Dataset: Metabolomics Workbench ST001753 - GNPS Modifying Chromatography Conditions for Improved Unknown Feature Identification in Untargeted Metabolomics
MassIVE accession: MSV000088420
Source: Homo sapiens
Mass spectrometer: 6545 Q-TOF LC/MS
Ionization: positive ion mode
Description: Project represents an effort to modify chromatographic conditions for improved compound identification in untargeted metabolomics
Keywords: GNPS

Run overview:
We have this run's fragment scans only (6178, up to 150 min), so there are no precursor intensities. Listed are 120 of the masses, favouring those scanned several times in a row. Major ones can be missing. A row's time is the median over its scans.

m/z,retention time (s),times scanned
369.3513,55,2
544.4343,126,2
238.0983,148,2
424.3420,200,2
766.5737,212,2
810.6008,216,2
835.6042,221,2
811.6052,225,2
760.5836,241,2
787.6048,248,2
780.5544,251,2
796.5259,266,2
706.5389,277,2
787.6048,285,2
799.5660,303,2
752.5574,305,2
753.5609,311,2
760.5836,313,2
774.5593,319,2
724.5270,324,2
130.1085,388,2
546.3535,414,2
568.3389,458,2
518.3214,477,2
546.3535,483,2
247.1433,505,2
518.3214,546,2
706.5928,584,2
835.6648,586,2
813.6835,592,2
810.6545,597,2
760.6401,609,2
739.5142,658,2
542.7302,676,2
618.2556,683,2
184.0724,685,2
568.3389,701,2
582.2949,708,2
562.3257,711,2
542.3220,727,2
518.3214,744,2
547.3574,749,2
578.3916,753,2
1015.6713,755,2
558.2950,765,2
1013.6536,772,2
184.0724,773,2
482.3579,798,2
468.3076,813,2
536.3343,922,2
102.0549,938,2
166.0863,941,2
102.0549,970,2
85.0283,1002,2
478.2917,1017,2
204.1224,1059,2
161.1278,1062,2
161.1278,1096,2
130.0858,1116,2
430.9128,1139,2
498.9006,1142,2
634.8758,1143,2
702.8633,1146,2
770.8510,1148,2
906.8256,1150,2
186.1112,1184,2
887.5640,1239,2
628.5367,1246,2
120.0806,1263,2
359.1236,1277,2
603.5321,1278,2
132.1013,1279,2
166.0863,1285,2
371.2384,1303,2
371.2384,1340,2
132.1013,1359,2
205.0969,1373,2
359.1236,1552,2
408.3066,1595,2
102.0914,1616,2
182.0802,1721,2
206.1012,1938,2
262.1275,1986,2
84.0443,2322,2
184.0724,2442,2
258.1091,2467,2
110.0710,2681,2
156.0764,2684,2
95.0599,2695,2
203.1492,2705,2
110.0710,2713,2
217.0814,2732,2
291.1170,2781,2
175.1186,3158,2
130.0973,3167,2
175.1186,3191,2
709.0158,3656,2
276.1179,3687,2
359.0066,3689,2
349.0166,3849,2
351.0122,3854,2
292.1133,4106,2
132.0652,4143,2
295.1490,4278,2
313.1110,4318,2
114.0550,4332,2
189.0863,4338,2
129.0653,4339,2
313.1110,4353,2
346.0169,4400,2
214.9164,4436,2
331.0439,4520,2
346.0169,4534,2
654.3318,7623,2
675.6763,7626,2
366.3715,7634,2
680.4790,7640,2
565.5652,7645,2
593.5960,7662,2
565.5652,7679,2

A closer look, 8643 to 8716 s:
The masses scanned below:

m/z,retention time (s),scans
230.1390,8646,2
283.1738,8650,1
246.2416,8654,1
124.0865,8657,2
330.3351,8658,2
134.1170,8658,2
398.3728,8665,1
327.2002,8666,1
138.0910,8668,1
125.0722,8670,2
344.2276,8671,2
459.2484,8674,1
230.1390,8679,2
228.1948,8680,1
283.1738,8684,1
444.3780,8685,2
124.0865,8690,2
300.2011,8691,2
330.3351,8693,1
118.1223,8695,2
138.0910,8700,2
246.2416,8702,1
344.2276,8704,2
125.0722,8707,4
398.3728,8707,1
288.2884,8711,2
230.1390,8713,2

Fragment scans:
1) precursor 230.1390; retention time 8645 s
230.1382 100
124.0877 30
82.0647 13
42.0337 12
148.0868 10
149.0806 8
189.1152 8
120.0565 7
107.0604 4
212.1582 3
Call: Ion formula C12H16N5+; adduct and structure open. Class: Diazines.
Assigned peaks:
230.1382: C12H16N5+ (precursor)
148.0868: C8H10N3+ loss of C4H6N2
124.0877: C6H10N3+
107.0604: C6H7N2+
82.0647: C5H8N+
42.0337: C2H4N+

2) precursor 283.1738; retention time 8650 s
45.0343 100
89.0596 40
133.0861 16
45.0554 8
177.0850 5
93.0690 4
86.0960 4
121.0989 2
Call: [M+H]+ of C12H26O7: Hexaethylene glycol, OCCOCCOCCOCCOCCOCCO. Class: Organooxygen compounds.
Possible structures for C12H26O7 [M+H]+ (probability):
0.95 Hexaethylene glycol, OCCOCCOCCOCCOCCOCCO
0.05 none of these
Assigned peaks:
133.0861: C6H13O3+ from *CCOCCOCCO
89.0596: C4H9O2+ from *CCOCCO
45.0343: C2H5O+

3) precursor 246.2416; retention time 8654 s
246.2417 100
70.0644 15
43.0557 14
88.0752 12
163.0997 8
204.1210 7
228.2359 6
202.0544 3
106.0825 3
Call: Ion formula C14H32NO2+; adduct and structure open.

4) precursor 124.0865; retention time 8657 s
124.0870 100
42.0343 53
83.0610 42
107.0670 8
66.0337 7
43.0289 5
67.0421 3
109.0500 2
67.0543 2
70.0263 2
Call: Ion formula C6H10N3+; adduct and structure open.
Assigned peaks:
124.0870: C6H10N3+ (precursor)
83.0610: C4H7N2+ loss of C2H3N
67.0543: C5H7+ loss of CH3N3
66.0337: C4H4N+ loss of C2H6N2
42.0343: C2H4N+ loss of C4H6N2

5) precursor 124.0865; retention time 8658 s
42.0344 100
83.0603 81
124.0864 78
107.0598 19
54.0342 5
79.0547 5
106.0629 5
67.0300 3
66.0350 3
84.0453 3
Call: Ion formula C6H10N3+; adduct and structure open.
Assigned peaks:
124.0864: C6H10N3+ (precursor)
107.0598: C6H7N2+ loss of NH3
83.0603: C4H7N2+ loss of C2H3N
54.0342: C3H4N+ loss of C3H6N2
42.0344: C2H4N+ loss of C4H6N2

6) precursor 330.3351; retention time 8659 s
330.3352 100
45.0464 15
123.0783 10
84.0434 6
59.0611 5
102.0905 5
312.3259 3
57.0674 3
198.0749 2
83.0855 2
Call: Tentative composition C20H44NO2+.

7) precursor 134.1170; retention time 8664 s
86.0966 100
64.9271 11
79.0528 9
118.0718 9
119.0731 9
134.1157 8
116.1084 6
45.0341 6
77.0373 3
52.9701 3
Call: Ion C6H16NO2+, likely [M+H]+ of C6H15NO2; structure open.
Assigned peaks:
134.1157: C6H16NO2+ (precursor)
86.0966: C5H12N+ loss of CH4O2
45.0341: C2H5O+ loss of C4H11NO

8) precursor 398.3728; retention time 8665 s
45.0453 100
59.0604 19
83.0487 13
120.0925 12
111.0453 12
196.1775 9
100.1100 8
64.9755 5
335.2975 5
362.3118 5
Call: Tentative formulas, best first: C23H48N3O2+, score 0.23. Low-mass fragments fit 59.0604 C2H7N2+.

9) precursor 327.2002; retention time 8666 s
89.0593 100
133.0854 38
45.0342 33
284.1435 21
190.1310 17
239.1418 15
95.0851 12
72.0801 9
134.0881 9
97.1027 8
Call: Likely heptaethylene glycol, OCCOCCOCCOCCOCCOCCOCCO (C14H30O8, [M+H]+). Class: Organooxygen compounds.
Possible structures for C14H30O8 [M+H]+ (probability):
0.84 heptaethylene glycol, OCCOCCOCCOCCOCCOCCOCCO
0.16 none of these
Assigned peaks:
133.0854: C6H13O3+ from *CCOCCOCCO
95.0851: C7H11+
89.0593: C4H9O2+ from *CCOCCO
45.0342: C2H5O+

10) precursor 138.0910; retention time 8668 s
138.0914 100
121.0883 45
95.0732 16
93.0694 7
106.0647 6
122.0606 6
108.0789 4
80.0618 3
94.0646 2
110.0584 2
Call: Ion C8H12NO+, likely [M+H]+ of C8H11NO; structure open.
Possible structures (probability):
0.25 2,4,6-Trimethylpyridine 1-oxide, Cc1cc(C)[n+]([O-])c(C)c1 as [M+H]+
0.13 1-hydroxy-2,4,5-trimethylpyridin-1-ium, Cc1cc(C)[n+](O)cc1C as [M]+
0.09 1-hydroxy-2,3,6-trimethylpyridin-1-ium, Cc1ccc(C)[n+](O)c1C as [M]+
0.07 1-hydroxy-2,3,4-trimethylpyridin-1-ium, Cc1cc[n+](O)c(C)c1C as [M]+
0.04 2,3,5-trimethyl-1-oxidopyridin-1-ium, Cc1cc(C)c(C)[n+]([O-])c1 as [M+H]+
0.42 none of these
Assigned peaks:
138.0914: C8H12NO+ (precursor)
122.0606: C7H8NO+ loss of CH4
121.0883: C8H11N+•
106.0647: C7H8N+ loss of CH4O
94.0646: C6H8N+ loss of C2H4O
93.0694: C7H9+ loss of CH3NO

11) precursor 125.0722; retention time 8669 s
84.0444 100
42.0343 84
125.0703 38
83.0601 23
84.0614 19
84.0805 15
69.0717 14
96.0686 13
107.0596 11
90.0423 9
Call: Ion formula C6H9N2O+; adduct and structure open.
Assigned peaks:
125.0703: C6H9N2O+ (precursor)
107.0596: C6H7N2+ loss of H2O
84.0444: C4H6NO+ loss of C2H3N
83.0601: C4H7N2+ loss of C2H2O
42.0343: C2H4N+ loss of C4H5NO

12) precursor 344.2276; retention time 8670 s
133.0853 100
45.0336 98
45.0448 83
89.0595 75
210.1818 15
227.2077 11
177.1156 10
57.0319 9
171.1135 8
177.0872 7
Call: [M+NH4]+ of C14H30O8: heptaethylene glycol, OCCOCCOCCOCCOCCOCCOCCO. Class: Organooxygen compounds.
Possible structures for C14H30O8 [M+NH4]+ (probability):
0.95 heptaethylene glycol, OCCOCCOCCOCCOCCOCCOCCO
0.05 none of these
Assigned peaks:
177.1156: C11H15NO+•
133.0853: C6H13O3+ from *CCOCCOCCO
89.0595: C4H9O2+ from *CCOCCO
45.0336: C2H5O+

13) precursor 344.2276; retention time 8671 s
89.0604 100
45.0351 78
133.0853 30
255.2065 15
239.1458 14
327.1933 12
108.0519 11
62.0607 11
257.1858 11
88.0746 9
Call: Tentative composition C14H34NO8+. The call may need more than this one scan.

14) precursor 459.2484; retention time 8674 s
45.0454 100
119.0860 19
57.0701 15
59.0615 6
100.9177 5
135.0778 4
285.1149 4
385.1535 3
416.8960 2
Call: Low-mass fragments fit 119.0860 C9H11+, 57.0701 C4H9+.

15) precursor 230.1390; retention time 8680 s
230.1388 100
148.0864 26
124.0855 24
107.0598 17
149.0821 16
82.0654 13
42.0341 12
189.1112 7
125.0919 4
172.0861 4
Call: Ion formula C12H16N5+; adduct and structure open. Class: Diazines.
Assigned peaks:
230.1388: C12H16N5+ (precursor)
172.0861: C10H10N3+ loss of C2H6N2
149.0821: C7H9N4+ loss of C5H7N
148.0864: C8H10N3+ loss of C4H6N2
107.0598: C6H7N2+
82.0654: C5H8N+
42.0341: C2H4N+

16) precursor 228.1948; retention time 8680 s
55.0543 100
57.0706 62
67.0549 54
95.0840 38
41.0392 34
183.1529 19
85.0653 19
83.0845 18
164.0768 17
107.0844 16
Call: Ion formula C13H26NO2+; adduct and structure open.
Assigned peaks:
107.0844: C8H11+
85.0653: C5H9O+
83.0845: C6H11+
67.0549: C5H7+
57.0706: C4H9+
55.0543: C4H7+
41.0392: C3H5+

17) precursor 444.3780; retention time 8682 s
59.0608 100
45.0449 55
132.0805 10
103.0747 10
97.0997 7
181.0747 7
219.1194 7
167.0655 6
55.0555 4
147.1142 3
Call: Tentative formulas, best first: C24H50N3O4+, score 0.29. Low-mass fragments fit 132.0805 C9H10N+, 59.0608 C2H7N2+.

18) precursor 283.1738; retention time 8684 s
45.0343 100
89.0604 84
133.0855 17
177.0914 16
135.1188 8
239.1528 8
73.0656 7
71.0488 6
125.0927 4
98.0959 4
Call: [M+H]+ of C12H26O7: Hexaethylene glycol, OCCOCCOCCOCCOCCOCCO. Class: Organooxygen compounds.
Possible structures for C12H26O7 [M+H]+ (probability):
0.94 Hexaethylene glycol, OCCOCCOCCOCCOCCOCCO
0.06 none of these
Assigned peaks:
133.0855: C6H13O3+ from *CCOCCOCCO
89.0604: C4H9O2+ from *CCOCCO
73.0656: C4H9O+
71.0488: C4H7O+
45.0343: C2H5O+

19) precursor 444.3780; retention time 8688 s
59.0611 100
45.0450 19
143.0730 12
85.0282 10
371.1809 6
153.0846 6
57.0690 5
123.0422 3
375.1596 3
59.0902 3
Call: Tentative formulas, best first: C24H50N3O4+, score 0.55. If right, neutral C24H49N3O4, [M+H]+. Assuming C24H50N3O4+: peaks explained: 85.0282 C4H5O2+, 59.0611 C2H7N2+, 57.0690 C4H9+.

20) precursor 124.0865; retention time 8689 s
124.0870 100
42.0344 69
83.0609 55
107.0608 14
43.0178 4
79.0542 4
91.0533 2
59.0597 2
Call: Ion formula C6H10N3+; adduct and structure open.
Assigned peaks:
124.0870: C6H10N3+ (precursor)
107.0608: C6H7N2+ loss of NH3
83.0609: C4H7N2+ loss of C2H3N
42.0344: C2H4N+ loss of C4H6N2

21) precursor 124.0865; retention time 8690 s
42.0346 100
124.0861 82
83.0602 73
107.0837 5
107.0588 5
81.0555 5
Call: Ion formula C6H10N3+; adduct and structure open.
Assigned peaks:
124.0861: C6H10N3+ (precursor)
83.0602: C4H7N2+ loss of C2H3N
42.0346: C2H4N+ loss of C4H6N2

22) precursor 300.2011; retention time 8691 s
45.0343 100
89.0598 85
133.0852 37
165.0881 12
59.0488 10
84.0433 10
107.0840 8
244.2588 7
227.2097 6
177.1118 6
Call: Likely Hexaethylene glycol, OCCOCCOCCOCCOCCOCCO (C12H26O7, [M+NH4]+).
Possible structures for C12H26O7 [M+NH4]+ (probability):
0.89 Hexaethylene glycol, OCCOCCOCCOCCOCCOCCO
0.11 none of these
Assigned peaks:
133.0852: C6H13O3+ from *CCOCCOCCO
89.0598: C4H9O2+ from *CCOCCO
59.0488: C3H7O+
45.0343: C2H5O+

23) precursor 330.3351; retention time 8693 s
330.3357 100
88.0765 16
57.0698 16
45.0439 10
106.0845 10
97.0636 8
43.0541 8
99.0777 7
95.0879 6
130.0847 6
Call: Tentative composition C20H44NO2+.

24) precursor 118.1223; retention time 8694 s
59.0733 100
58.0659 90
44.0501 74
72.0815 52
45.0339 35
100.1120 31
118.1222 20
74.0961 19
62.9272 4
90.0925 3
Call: Likely N,N-Diethylethanolamine, CCN(CC)CCO (C6H15NO, [M+H]+). Class: Organonitrogen compounds.
Possible structures for C6H15NO [M+H]+ (probability):
0.80 N,N-Diethylethanolamine, CCN(CC)CCO
0.20 none of these
Assigned peaks:
118.1222: C6H16NO+ (precursor)
100.1120: C6H14N+ loss of H2O
74.0961: C4H12N+ loss of C2H4O
72.0815: C4H10N+ loss of C2H6O
58.0659: C3H8N+ loss of C3H8O
45.0339: C2H5O+ loss of C4H11N
44.0501: C2H6N+ loss of C4H10O

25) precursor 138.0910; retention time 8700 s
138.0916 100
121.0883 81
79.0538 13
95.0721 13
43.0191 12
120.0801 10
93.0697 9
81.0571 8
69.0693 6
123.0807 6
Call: Ion C8H12NO+, likely [M+H]+ of C8H11NO; structure open.
Possible structures (probability):
0.25 2,4,6-Trimethylpyridine 1-oxide, Cc1cc(C)[n+]([O-])c(C)c1 as [M+H]+
0.13 1-hydroxy-2,4,5-trimethylpyridin-1-ium, Cc1cc(C)[n+](O)cc1C as [M]+
0.09 1-hydroxy-2,3,6-trimethylpyridin-1-ium, Cc1ccc(C)[n+](O)c1C as [M]+
0.07 1-hydroxy-2,3,4-trimethylpyridin-1-ium, Cc1cc[n+](O)c(C)c1C as [M]+
0.04 2,3,5-trimethyl-1-oxidopyridin-1-ium, Cc1cc(C)c(C)[n+]([O-])c1 as [M+H]+
0.42 none of these
Assigned peaks:
138.0916: C8H12NO+ (precursor)
121.0883: C8H11N+•
120.0801: C8H10N+ loss of H2O
93.0697: C7H9+ loss of CH3NO
79.0538: C6H7+ loss of C2H5NO
69.0693: C5H9+ loss of C3H3NO

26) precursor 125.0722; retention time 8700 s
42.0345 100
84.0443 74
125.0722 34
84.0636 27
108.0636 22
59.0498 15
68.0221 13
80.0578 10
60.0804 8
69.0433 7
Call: Low-mass fragments fit 84.0443 C4H6NO+, 60.0804 C3H10N+, 42.0345 C2H4N+.

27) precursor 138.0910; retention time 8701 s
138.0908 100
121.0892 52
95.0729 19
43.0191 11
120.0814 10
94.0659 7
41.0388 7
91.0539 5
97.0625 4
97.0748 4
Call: Ion C8H12NO+, likely [M+H]+ of C8H11NO; structure open.
Possible structures (probability):
0.25 2,4,6-Trimethylpyridine 1-oxide, Cc1cc(C)[n+]([O-])c(C)c1 as [M+H]+
0.13 1-hydroxy-2,4,5-trimethylpyridin-1-ium, Cc1cc(C)[n+](O)cc1C as [M]+
0.09 1-hydroxy-2,3,6-trimethylpyridin-1-ium, Cc1ccc(C)[n+](O)c1C as [M]+
0.07 1-hydroxy-2,3,4-trimethylpyridin-1-ium, Cc1cc[n+](O)c(C)c1C as [M]+
0.04 2,3,5-trimethyl-1-oxidopyridin-1-ium, Cc1cc(C)c(C)[n+]([O-])c1 as [M+H]+
0.42 none of these
Assigned peaks:
138.0908: C8H12NO+ (precursor)
121.0892: C8H11N+•
120.0814: C8H10N+ loss of H2O
94.0659: C6H8N+ loss of C2H4O
91.0539: C7H7+ loss of CH5NO
41.0388: C3H5+ loss of C5H7NO

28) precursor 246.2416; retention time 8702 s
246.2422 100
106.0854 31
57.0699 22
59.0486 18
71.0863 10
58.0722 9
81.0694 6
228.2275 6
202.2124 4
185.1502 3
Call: Ion C14H32NO2+, likely [M+H]+ of C14H31NO2; structure open.
Possible structures (probability):
0.34 2-[decyl(2-hydroxyethyl)amino]ethanol, CCCCCCCCCCN(CCO)CCO as [M+H]+
0.05 Methyl tridecanoate, CCCCCCCCCCCCC(=O)OC as [M+NH4]+
0.61 none of these
Assigned peaks:
246.2422: C14H32NO2+ (precursor)
106.0854: C4H12NO2+
81.0694: C6H9+
71.0863: C5H11+
59.0486: C3H7O+
57.0699: C4H9+

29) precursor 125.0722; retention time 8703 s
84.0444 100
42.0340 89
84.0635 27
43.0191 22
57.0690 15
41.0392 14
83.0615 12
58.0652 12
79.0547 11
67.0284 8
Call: Ion formula C6H9N2O+; adduct and structure open.
Assigned peaks:
84.0444: C4H6NO+ loss of C2H3N
67.0284: C3H3N2+ loss of C3H6O
58.0652: C3H8N+ loss of C3HNO
57.0690: C4H9+ loss of C2N2O
42.0340: C2H4N+ loss of C4H5NO
41.0392: C3H5+ loss of C3H4N2O

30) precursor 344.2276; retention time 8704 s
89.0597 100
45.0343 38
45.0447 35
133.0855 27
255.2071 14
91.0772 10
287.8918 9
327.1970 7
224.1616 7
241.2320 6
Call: Low-mass fragments fit 89.0597 C4H9O2+, 45.0343 C2H5O+.

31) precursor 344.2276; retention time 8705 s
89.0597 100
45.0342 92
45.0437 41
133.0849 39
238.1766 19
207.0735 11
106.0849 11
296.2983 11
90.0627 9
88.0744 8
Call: Low-mass fragments fit 89.0597 C4H9O2+, 45.0342 C2H5O+.

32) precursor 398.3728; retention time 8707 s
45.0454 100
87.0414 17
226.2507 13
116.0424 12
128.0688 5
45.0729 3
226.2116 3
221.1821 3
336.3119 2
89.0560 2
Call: Tentative formulas, best first: C23H48N3O2+, score 0.10.

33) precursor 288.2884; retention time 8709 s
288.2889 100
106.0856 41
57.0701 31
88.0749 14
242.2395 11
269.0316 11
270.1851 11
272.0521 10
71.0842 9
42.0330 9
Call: Ion formula C17H38NO2+; adduct and structure open.
Assigned peaks:
288.2889: C17H38NO2+ (precursor)
106.0856: C4H12NO2+
88.0749: C4H10NO+
57.0701: C4H9+
42.0330: C2H4N+

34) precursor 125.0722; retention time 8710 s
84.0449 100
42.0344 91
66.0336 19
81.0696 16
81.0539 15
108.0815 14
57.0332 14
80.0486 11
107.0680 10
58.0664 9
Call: Ion formula C6H9N2O+; adduct and structure open.
Assigned peaks:
84.0449: C4H6NO+ loss of C2H3N
80.0486: C5H6N+ loss of CH3NO
66.0336: C4H4N+ loss of C2H5NO
57.0332: C3H5O+ loss of C3H4N2
42.0344: C2H4N+ loss of C4H5NO

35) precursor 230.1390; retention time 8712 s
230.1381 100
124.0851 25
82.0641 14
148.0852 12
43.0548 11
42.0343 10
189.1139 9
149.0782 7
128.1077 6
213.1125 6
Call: Tentative composition C12H16N5+. The call may need more than this one scan.

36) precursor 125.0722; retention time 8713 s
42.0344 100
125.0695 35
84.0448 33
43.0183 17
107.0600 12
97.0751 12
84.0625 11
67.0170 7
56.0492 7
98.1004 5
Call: Ion formula C6H9N2O+; adduct and structure open.
Assigned peaks:
125.0695: C6H9N2O+ (precursor)
107.0600: C6H7N2+ loss of H2O
97.0751: C5H9N2+ loss of CO
84.0448: C4H6NO+ loss of C2H3N
67.0170: C4H3O+ loss of C2H6N2
56.0492: C3H6N+ loss of C3H3NO
43.0183: C2H3O+ loss of C4H6N2
42.0344: C2H4N+ loss of C4H5NO

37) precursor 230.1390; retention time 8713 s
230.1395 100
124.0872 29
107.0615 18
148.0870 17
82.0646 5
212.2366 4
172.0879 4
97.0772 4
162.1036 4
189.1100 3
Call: Tentative composition C12H16N5+. The call may need more than this one scan.
Assigned peaks:
230.1395: C12H16N5+ (precursor)
148.0870: C8H10N3+ loss of C4H6N2
124.0872: C6H10N3+
82.0646: C5H8N+

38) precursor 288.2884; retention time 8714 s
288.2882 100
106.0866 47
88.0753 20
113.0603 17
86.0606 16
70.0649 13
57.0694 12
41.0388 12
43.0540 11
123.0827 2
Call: Ion formula C17H38NO2+; adduct and structure open. Class: Fatty Acyls.
Assigned peaks:
288.2882: C17H38NO2+ (precursor)
57.0694: C4H9+
43.0540: C3H7+
41.0388: C3H5+

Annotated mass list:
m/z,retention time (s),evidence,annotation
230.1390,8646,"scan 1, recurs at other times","C12H16N5+ (perhaps background, or a peak's tail)"
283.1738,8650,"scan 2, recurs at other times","Hexaethylene glycol, C12H26O7 [M+H]+, usually a lab contaminant (perhaps background, or a peak's tail)"
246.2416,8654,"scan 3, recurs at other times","probably C14H32NO2+ (perhaps background, or a peak's tail)"
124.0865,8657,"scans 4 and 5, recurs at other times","C6H10N3+ (perhaps background, or a peak's tail)"
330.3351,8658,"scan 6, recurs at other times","tentatively C20H44NO2+ (perhaps background, or a peak's tail)"
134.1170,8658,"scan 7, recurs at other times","probably C6H15NO2 [M+H]+ (perhaps background, or a peak's tail)"
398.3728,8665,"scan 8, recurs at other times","unknown (perhaps background, or a peak's tail)"
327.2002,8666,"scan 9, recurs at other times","likely heptaethylene glycol, C14H30O8 [M+H]+, usually a lab contaminant (perhaps background, or a peak's tail)"
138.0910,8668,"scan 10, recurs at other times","probably C8H11NO [M+H]+ (perhaps background, or a peak's tail)"
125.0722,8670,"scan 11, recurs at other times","C6H9N2O+ (perhaps background, or a peak's tail)"
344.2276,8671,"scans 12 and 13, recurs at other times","heptaethylene glycol, C14H30O8 [M+NH4]+, usually a lab contaminant (perhaps background, or a peak's tail)"
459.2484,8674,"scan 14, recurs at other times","unknown (perhaps background, or a peak's tail)"
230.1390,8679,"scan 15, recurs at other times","C12H16N5+ (perhaps background, or a peak's tail)"
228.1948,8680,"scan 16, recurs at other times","C13H26NO2+ (perhaps background, or a peak's tail)"
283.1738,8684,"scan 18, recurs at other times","Hexaethylene glycol, C12H26O7 [M+H]+, usually a lab contaminant (perhaps background, or a peak's tail)"
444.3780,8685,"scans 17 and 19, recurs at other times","unknown (perhaps background, or a peak's tail)"
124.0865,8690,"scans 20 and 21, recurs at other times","C6H10N3+ (perhaps background, or a peak's tail)"
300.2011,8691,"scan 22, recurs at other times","likely Hexaethylene glycol, C12H26O7 [M+NH4]+, usually a lab contaminant (perhaps background, or a peak's tail)"
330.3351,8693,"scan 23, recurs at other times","tentatively C20H44NO2+ (perhaps background, or a peak's tail)"
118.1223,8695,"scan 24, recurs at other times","likely N,N-Diethylethanolamine, C6H15NO [M+H]+, usually a lab contaminant (perhaps background, or a peak's tail)"
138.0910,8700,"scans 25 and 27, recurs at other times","probably C8H11NO [M+H]+ (perhaps background, or a peak's tail)"
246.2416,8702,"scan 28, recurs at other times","probably C14H31NO2 [M+H]+ (perhaps background, or a peak's tail)"
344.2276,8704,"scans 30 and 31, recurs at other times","unknown (perhaps background, or a peak's tail)"
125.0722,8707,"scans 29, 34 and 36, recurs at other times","C6H9N2O+ (perhaps background, or a peak's tail)"
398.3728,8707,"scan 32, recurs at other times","unknown (perhaps background, or a peak's tail)"
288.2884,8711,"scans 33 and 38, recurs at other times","C17H38NO2+ (perhaps background, or a peak's tail)"
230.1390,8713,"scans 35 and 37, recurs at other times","tentatively C12H16N5+ (perhaps background, or a peak's tail)"